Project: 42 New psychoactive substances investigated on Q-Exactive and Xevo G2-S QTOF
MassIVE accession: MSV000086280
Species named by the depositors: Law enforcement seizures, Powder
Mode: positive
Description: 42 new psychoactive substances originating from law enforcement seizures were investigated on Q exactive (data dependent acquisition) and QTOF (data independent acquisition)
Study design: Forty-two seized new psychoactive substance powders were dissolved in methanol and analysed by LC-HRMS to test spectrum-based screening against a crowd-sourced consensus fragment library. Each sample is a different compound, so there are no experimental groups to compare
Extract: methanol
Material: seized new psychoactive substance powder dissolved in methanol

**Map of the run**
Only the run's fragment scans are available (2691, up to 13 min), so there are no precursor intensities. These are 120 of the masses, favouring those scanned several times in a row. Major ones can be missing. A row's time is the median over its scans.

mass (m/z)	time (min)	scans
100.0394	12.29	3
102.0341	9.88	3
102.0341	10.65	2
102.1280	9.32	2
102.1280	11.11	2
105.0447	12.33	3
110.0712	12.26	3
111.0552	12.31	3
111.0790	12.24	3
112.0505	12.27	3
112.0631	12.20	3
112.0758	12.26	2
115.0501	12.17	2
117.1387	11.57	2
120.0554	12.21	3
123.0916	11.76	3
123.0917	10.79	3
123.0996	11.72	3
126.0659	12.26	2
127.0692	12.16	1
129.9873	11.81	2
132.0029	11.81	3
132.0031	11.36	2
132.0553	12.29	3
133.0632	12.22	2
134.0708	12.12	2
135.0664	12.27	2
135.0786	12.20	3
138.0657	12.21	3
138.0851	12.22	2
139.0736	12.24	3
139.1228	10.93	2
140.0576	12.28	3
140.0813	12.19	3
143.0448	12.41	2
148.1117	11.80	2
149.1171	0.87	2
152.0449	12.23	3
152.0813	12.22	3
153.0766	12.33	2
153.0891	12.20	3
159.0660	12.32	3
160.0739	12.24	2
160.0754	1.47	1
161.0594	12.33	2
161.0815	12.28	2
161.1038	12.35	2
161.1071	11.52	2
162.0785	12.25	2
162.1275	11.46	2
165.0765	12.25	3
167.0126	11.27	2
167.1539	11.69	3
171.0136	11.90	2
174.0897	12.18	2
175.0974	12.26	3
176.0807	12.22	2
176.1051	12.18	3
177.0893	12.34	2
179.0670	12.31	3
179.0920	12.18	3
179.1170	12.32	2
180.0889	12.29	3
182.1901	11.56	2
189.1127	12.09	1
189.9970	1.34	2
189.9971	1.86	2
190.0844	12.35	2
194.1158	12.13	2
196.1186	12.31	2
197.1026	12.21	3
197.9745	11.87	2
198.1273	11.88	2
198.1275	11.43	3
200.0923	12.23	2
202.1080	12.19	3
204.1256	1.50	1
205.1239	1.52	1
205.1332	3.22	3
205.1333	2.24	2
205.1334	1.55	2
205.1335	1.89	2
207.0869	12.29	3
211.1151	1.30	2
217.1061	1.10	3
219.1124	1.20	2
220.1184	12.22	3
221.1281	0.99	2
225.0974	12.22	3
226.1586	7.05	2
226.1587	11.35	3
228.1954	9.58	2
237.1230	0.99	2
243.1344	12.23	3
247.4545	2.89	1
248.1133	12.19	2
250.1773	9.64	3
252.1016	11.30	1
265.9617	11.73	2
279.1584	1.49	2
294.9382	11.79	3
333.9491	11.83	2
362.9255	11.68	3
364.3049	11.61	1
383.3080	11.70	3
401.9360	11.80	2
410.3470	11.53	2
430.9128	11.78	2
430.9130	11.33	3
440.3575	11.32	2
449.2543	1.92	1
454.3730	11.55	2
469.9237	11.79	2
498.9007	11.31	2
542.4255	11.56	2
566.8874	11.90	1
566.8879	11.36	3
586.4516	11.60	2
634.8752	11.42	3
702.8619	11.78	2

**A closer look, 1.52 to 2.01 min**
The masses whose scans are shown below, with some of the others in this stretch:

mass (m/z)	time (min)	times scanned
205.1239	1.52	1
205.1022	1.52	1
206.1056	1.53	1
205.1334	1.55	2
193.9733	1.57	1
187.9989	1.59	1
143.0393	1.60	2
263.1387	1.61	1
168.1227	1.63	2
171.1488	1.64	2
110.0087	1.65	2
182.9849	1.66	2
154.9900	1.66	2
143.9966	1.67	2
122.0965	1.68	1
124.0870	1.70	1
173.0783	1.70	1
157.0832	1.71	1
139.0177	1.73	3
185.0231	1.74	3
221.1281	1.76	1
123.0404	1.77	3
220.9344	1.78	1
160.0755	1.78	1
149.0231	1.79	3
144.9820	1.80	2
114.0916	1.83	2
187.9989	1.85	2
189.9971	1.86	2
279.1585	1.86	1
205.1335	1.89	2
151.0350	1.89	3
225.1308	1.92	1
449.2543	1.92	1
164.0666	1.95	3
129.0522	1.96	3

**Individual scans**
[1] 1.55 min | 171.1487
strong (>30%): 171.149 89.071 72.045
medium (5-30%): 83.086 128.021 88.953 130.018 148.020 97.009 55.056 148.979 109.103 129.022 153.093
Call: Ion C9H19N2O+, likely [M+H]+ of C9H18N2O; structure open.
Peak formulas, by exact mass: 171.149: precursor | 109.103: C8H13+ loss of CH6N2O | 89.071: C3H9N2O+ loss of C6H10 | 83.086: C6H11+ loss of C3H8N2O | 72.045: C3H6NO+ loss of C6H13N | 55.056: C4H7+
Ranked candidates for C9H18N2O [M+H]+: 3-Cyclohexyl-1,1-dimethylurea, CN(C)C(=O)NC1CCCCC1, p=0.48 | none of these, p=0.52

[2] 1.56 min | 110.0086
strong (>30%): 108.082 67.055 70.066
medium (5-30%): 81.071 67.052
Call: Formula: undetermined. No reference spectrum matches.

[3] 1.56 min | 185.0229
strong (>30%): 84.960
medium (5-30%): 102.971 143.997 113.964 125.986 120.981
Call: Reads as calcium adduct ion (CaC6H8N3Na+).

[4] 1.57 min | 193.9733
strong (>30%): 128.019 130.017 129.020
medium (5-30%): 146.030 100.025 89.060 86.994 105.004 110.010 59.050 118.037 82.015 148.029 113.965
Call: Formula: undetermined. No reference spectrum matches.

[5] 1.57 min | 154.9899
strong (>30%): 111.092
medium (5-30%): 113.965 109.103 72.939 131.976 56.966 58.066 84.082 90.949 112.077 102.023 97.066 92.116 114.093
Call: Formula: undetermined. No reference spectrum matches.

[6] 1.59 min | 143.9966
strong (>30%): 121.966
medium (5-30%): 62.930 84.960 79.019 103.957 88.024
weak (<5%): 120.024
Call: Reads as inorganic or metal-containing ion. This scan alone may not settle the call.

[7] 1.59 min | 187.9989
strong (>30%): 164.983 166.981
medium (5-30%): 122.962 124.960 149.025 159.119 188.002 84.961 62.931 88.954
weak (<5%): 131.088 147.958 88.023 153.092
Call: Reads as inorganic or metal-containing ion.

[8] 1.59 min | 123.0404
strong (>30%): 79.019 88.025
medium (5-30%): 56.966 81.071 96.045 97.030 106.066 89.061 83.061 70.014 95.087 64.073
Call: Formula: undetermined. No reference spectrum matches.

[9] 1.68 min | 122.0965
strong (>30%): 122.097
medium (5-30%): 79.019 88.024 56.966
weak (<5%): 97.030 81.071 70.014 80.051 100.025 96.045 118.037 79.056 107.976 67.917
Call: Composition C8H12N+; not identified further. This scan alone may not settle the call.

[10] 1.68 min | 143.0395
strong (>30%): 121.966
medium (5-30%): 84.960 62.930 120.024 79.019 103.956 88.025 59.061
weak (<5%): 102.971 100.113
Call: Formula: undetermined. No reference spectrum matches.

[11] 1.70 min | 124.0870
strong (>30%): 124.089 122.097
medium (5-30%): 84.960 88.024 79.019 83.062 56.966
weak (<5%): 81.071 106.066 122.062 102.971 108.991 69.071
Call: Best ion formula, uncertain: C6H10N3+.

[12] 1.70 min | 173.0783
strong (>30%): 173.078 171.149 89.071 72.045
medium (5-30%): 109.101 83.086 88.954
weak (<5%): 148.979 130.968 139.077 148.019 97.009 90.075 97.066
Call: Best ion formula, uncertain: C6H14NaO4+. This spectrum alone may not be enough to confirm it. Much of the strong signal is not assigned to this ion.

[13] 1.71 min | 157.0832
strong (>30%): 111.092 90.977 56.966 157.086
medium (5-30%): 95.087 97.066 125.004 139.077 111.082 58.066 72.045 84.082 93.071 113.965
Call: Low-mass fragments fit 111.092 C6H11N2+. Formula: undetermined. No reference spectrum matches.

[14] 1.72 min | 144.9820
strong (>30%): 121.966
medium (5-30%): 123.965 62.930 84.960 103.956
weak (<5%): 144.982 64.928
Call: Reads as inorganic or metal-containing ion.

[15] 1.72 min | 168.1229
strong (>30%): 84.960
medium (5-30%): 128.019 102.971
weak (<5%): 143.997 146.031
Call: Composition C6H18NO4+; not identified further. Much of the strong signal is not assigned to this ion.

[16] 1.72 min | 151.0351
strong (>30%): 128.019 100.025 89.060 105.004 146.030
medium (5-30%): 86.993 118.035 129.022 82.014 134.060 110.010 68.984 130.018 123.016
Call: Reads as magnesium adduct ion (MgC5H7N2O2+).

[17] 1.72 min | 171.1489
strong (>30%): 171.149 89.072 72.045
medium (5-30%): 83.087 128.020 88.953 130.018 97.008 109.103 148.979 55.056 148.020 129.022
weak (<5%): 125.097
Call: [M+H]+ of C9H18N2O; best candidate, uncertain: 3-Cyclohexyl-1,1-dimethylurea, CN(C)C(=O)NC1CCCCC1.
Peak formulas, by exact mass: 171.149: precursor | 125.097: C8H13O+ loss of CH6N2 | 109.103: C8H13+ loss of CH6N2O | 89.072: C3H9N2O+ loss of C6H10 | 83.087: C6H11+ loss of C3H8N2O | 72.045: C3H6NO+ loss of C6H13N | 55.056: C4H7+
Ranked candidates for C9H18N2O [M+H]+: 3-Cyclohexyl-1,1-dimethylurea, CN(C)C(=O)NC1CCCCC1, p=0.61 | none of these, p=0.39

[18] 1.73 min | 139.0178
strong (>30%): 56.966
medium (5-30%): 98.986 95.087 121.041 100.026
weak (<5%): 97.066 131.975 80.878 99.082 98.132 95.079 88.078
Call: Reads as calcium adduct ion (CaC4H7N2O+). This scan alone may not settle the call.

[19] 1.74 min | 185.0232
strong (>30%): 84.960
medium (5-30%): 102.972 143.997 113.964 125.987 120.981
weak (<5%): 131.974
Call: Reads as calcium adduct ion (CaC6H8N3Na+).

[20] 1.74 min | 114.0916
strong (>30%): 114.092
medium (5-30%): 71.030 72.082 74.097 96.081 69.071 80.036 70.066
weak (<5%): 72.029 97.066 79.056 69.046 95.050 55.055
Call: Ion C6H12NO+, likely [M+H]+ of C6H11NO; structure open.
Peak formulas, by exact mass: 114.092: precursor | 97.066: C6H9O+ loss of NH3 | 96.081: C6H10N+ loss of H2O | 79.056: C6H7+ loss of H2O + NH3 | 72.082: C4H10N+ loss of C2H2O | 70.066: C4H8N+ loss of C2H4O | 69.071: C5H9+ loss of CH3NO | 55.055: C4H7+ loss of C2H5NO
Ranked candidates for C6H11NO [M+H]+: Caprolactam, OC1=NCCCCC1, p=0.39 | azepan-4-one, O=C1CCCNCC1, p=0.03 | 2-Acetylpyrrolidine, CC(=O)C1CCCN1, p=0.03 | none of these, p=0.55

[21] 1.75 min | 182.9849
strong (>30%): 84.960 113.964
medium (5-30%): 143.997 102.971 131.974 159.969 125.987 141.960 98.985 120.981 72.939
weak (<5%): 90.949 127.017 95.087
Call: Reads as inorganic or metal-containing ion. This scan alone may not settle the call.

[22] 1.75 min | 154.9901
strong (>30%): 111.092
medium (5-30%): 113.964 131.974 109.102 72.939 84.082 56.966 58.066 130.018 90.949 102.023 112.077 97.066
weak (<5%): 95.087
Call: Formula: undetermined. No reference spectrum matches.

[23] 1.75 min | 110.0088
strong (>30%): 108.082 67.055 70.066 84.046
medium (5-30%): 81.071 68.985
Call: Formula: undetermined. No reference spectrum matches.

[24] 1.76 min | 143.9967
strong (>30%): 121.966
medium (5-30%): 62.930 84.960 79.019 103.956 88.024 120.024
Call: Reads as inorganic or metal-containing ion. This scan alone may not settle the call.

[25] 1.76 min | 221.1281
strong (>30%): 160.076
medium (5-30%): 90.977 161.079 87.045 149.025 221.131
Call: Ion C12H17N2O2+, likely [M+H]+ of C12H16N2O2; structure open.
Peak formulas, by exact mass: 221.131: precursor | 160.076: C10H10NO+ loss of C2H7NO | 87.045: C4H7O2+
Ranked candidates for C12H16N2O2 [M+H]+: Bufotenin oxide, C[N+](C)([O-])CCc1c[nH]c2ccc(O)cc12, p=0.15 | 3-[2-(2-hydroxyethylamino)ethyl]-1H-indol-5-ol, OCCNCCc1c[nH]c2ccc(O)cc12, p=0.09 | none of these, p=0.76

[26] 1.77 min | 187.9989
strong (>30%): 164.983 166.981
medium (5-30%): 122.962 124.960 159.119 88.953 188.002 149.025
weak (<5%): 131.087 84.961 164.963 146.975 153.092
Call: Reads as inorganic or metal-containing ion.

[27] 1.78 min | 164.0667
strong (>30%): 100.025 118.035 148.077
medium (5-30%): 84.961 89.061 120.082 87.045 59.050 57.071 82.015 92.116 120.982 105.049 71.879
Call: Reads as magnesium adduct ion (MgC6H10N3O+). This scan alone may not settle the call.

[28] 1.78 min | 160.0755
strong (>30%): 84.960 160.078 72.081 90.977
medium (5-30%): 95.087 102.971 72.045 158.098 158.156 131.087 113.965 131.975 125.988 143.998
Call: Best ion formula, uncertain: C10H10NO+. Possibly formed in the source. Much of the strong signal is not assigned to this ion.

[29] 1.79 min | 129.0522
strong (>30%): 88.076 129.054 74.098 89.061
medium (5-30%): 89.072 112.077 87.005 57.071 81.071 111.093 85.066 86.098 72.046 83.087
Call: Precursor loses C3H6 to 87.005. Low-mass fragments fit 89.061 C4H9O2+, 57.071 C4H9+. Possible markers: 89.061 (polyethylene glycol unit). Formula: undetermined. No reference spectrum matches.

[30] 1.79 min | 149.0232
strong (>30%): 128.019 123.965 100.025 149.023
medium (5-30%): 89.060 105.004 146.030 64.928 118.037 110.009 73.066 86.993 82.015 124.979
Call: Best ion formula, uncertain: C8H5O3+. This spectrum alone may not be enough to confirm it. Much of the strong signal is not assigned to this ion.

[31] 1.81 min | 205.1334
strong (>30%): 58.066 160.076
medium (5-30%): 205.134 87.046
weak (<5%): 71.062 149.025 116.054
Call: Ion C12H17N2O+, likely [M+H]+ of C12H16N2O; structure open. Likely class: Indoles and derivatives.
Peak formulas, by exact mass: 205.134: precursor | 160.076: C10H10NO+ loss of C2H7N | 71.062: C3H7N2+ | 58.066: C3H8N+

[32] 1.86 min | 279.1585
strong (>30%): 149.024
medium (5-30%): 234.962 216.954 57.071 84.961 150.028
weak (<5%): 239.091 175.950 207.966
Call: Ion C16H23O4+, likely [M+H]+ of C16H22O4; structure open. Likely class: Benzene and substituted derivatives.
Peak formulas, by exact mass: 149.024: C8H5O3+ | 57.071: C4H9+

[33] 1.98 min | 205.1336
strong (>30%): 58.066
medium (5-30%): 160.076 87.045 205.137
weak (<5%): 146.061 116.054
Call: Ion C12H17N2O+, likely [M+H]+ of C12H16N2O; structure open. Likely class: Indoles and derivatives.
Peak formulas, by exact mass: 205.137: precursor | 160.076: C10H10NO+ loss of C2H7N | 146.061: C9H8NO+ loss of C3H9N | 58.066: C3H8N+

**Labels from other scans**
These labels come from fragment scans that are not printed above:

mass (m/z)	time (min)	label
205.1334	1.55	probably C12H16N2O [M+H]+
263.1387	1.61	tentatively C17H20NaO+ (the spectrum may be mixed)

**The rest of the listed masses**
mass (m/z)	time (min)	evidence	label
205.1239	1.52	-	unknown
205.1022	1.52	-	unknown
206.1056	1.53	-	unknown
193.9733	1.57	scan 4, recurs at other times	unknown (perhaps background, or a peak's tail)
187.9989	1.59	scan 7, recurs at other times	probably an inorganic or metal-containing ion (perhaps background, or a peak's tail)
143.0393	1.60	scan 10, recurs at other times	unknown (perhaps background, or a peak's tail)
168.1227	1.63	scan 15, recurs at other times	probably C6H18NO4+ (the spectrum may be mixed) (perhaps background, or a peak's tail)
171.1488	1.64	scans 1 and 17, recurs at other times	tentatively 3-Cyclohexyl-1,1-dimethylurea, C9H18N2O [M+H]+ (perhaps background, or a peak's tail)
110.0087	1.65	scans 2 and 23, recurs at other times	unknown (perhaps background, or a peak's tail)
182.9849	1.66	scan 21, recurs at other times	probably an inorganic or metal-containing ion (perhaps background, or a peak's tail)
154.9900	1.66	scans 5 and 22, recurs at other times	unknown (perhaps background, or a peak's tail)
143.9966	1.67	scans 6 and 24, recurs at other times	probably an inorganic or metal-containing ion (perhaps background, or a peak's tail)
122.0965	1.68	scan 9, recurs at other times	probably C8H12N+ (perhaps background, or a peak's tail)
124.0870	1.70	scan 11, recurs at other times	tentatively C6H10N3+ (perhaps background, or a peak's tail)
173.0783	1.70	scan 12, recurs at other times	tentatively C6H14NaO4+ (the spectrum may be mixed) (perhaps background, or a peak's tail)
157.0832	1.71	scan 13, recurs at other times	unknown (perhaps background, or a peak's tail)
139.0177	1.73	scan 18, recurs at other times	probably a calcium adduct ion (perhaps background, or a peak's tail)
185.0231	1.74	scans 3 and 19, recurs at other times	probably a calcium adduct ion (perhaps background, or a peak's tail)
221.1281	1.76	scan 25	probably C12H16N2O2 [M+H]+
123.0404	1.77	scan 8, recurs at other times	unknown (perhaps background, or a peak's tail)
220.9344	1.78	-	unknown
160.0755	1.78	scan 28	tentatively C10H10NO+ (the spectrum may be mixed)
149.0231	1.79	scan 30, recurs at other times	tentatively C8H5O3+ (the spectrum may be mixed) (perhaps background, or a peak's tail)
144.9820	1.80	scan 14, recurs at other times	probably an inorganic or metal-containing ion (perhaps background, or a peak's tail)
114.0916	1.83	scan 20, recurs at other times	probably C6H11NO [M+H]+ (perhaps background, or a peak's tail)
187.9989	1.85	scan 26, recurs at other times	probably an inorganic or metal-containing ion (perhaps background, or a peak's tail)
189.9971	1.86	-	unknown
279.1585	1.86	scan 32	probably C16H22O4 [M+H]+
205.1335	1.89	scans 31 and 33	probably C12H16N2O [M+H]+
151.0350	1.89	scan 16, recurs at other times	probably a magnesium adduct ion (perhaps background, or a peak's tail)
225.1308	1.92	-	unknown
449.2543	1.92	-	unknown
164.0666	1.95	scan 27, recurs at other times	probably a magnesium adduct ion (perhaps background, or a peak's tail)
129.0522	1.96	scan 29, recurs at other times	unknown (perhaps background, or a peak's tail)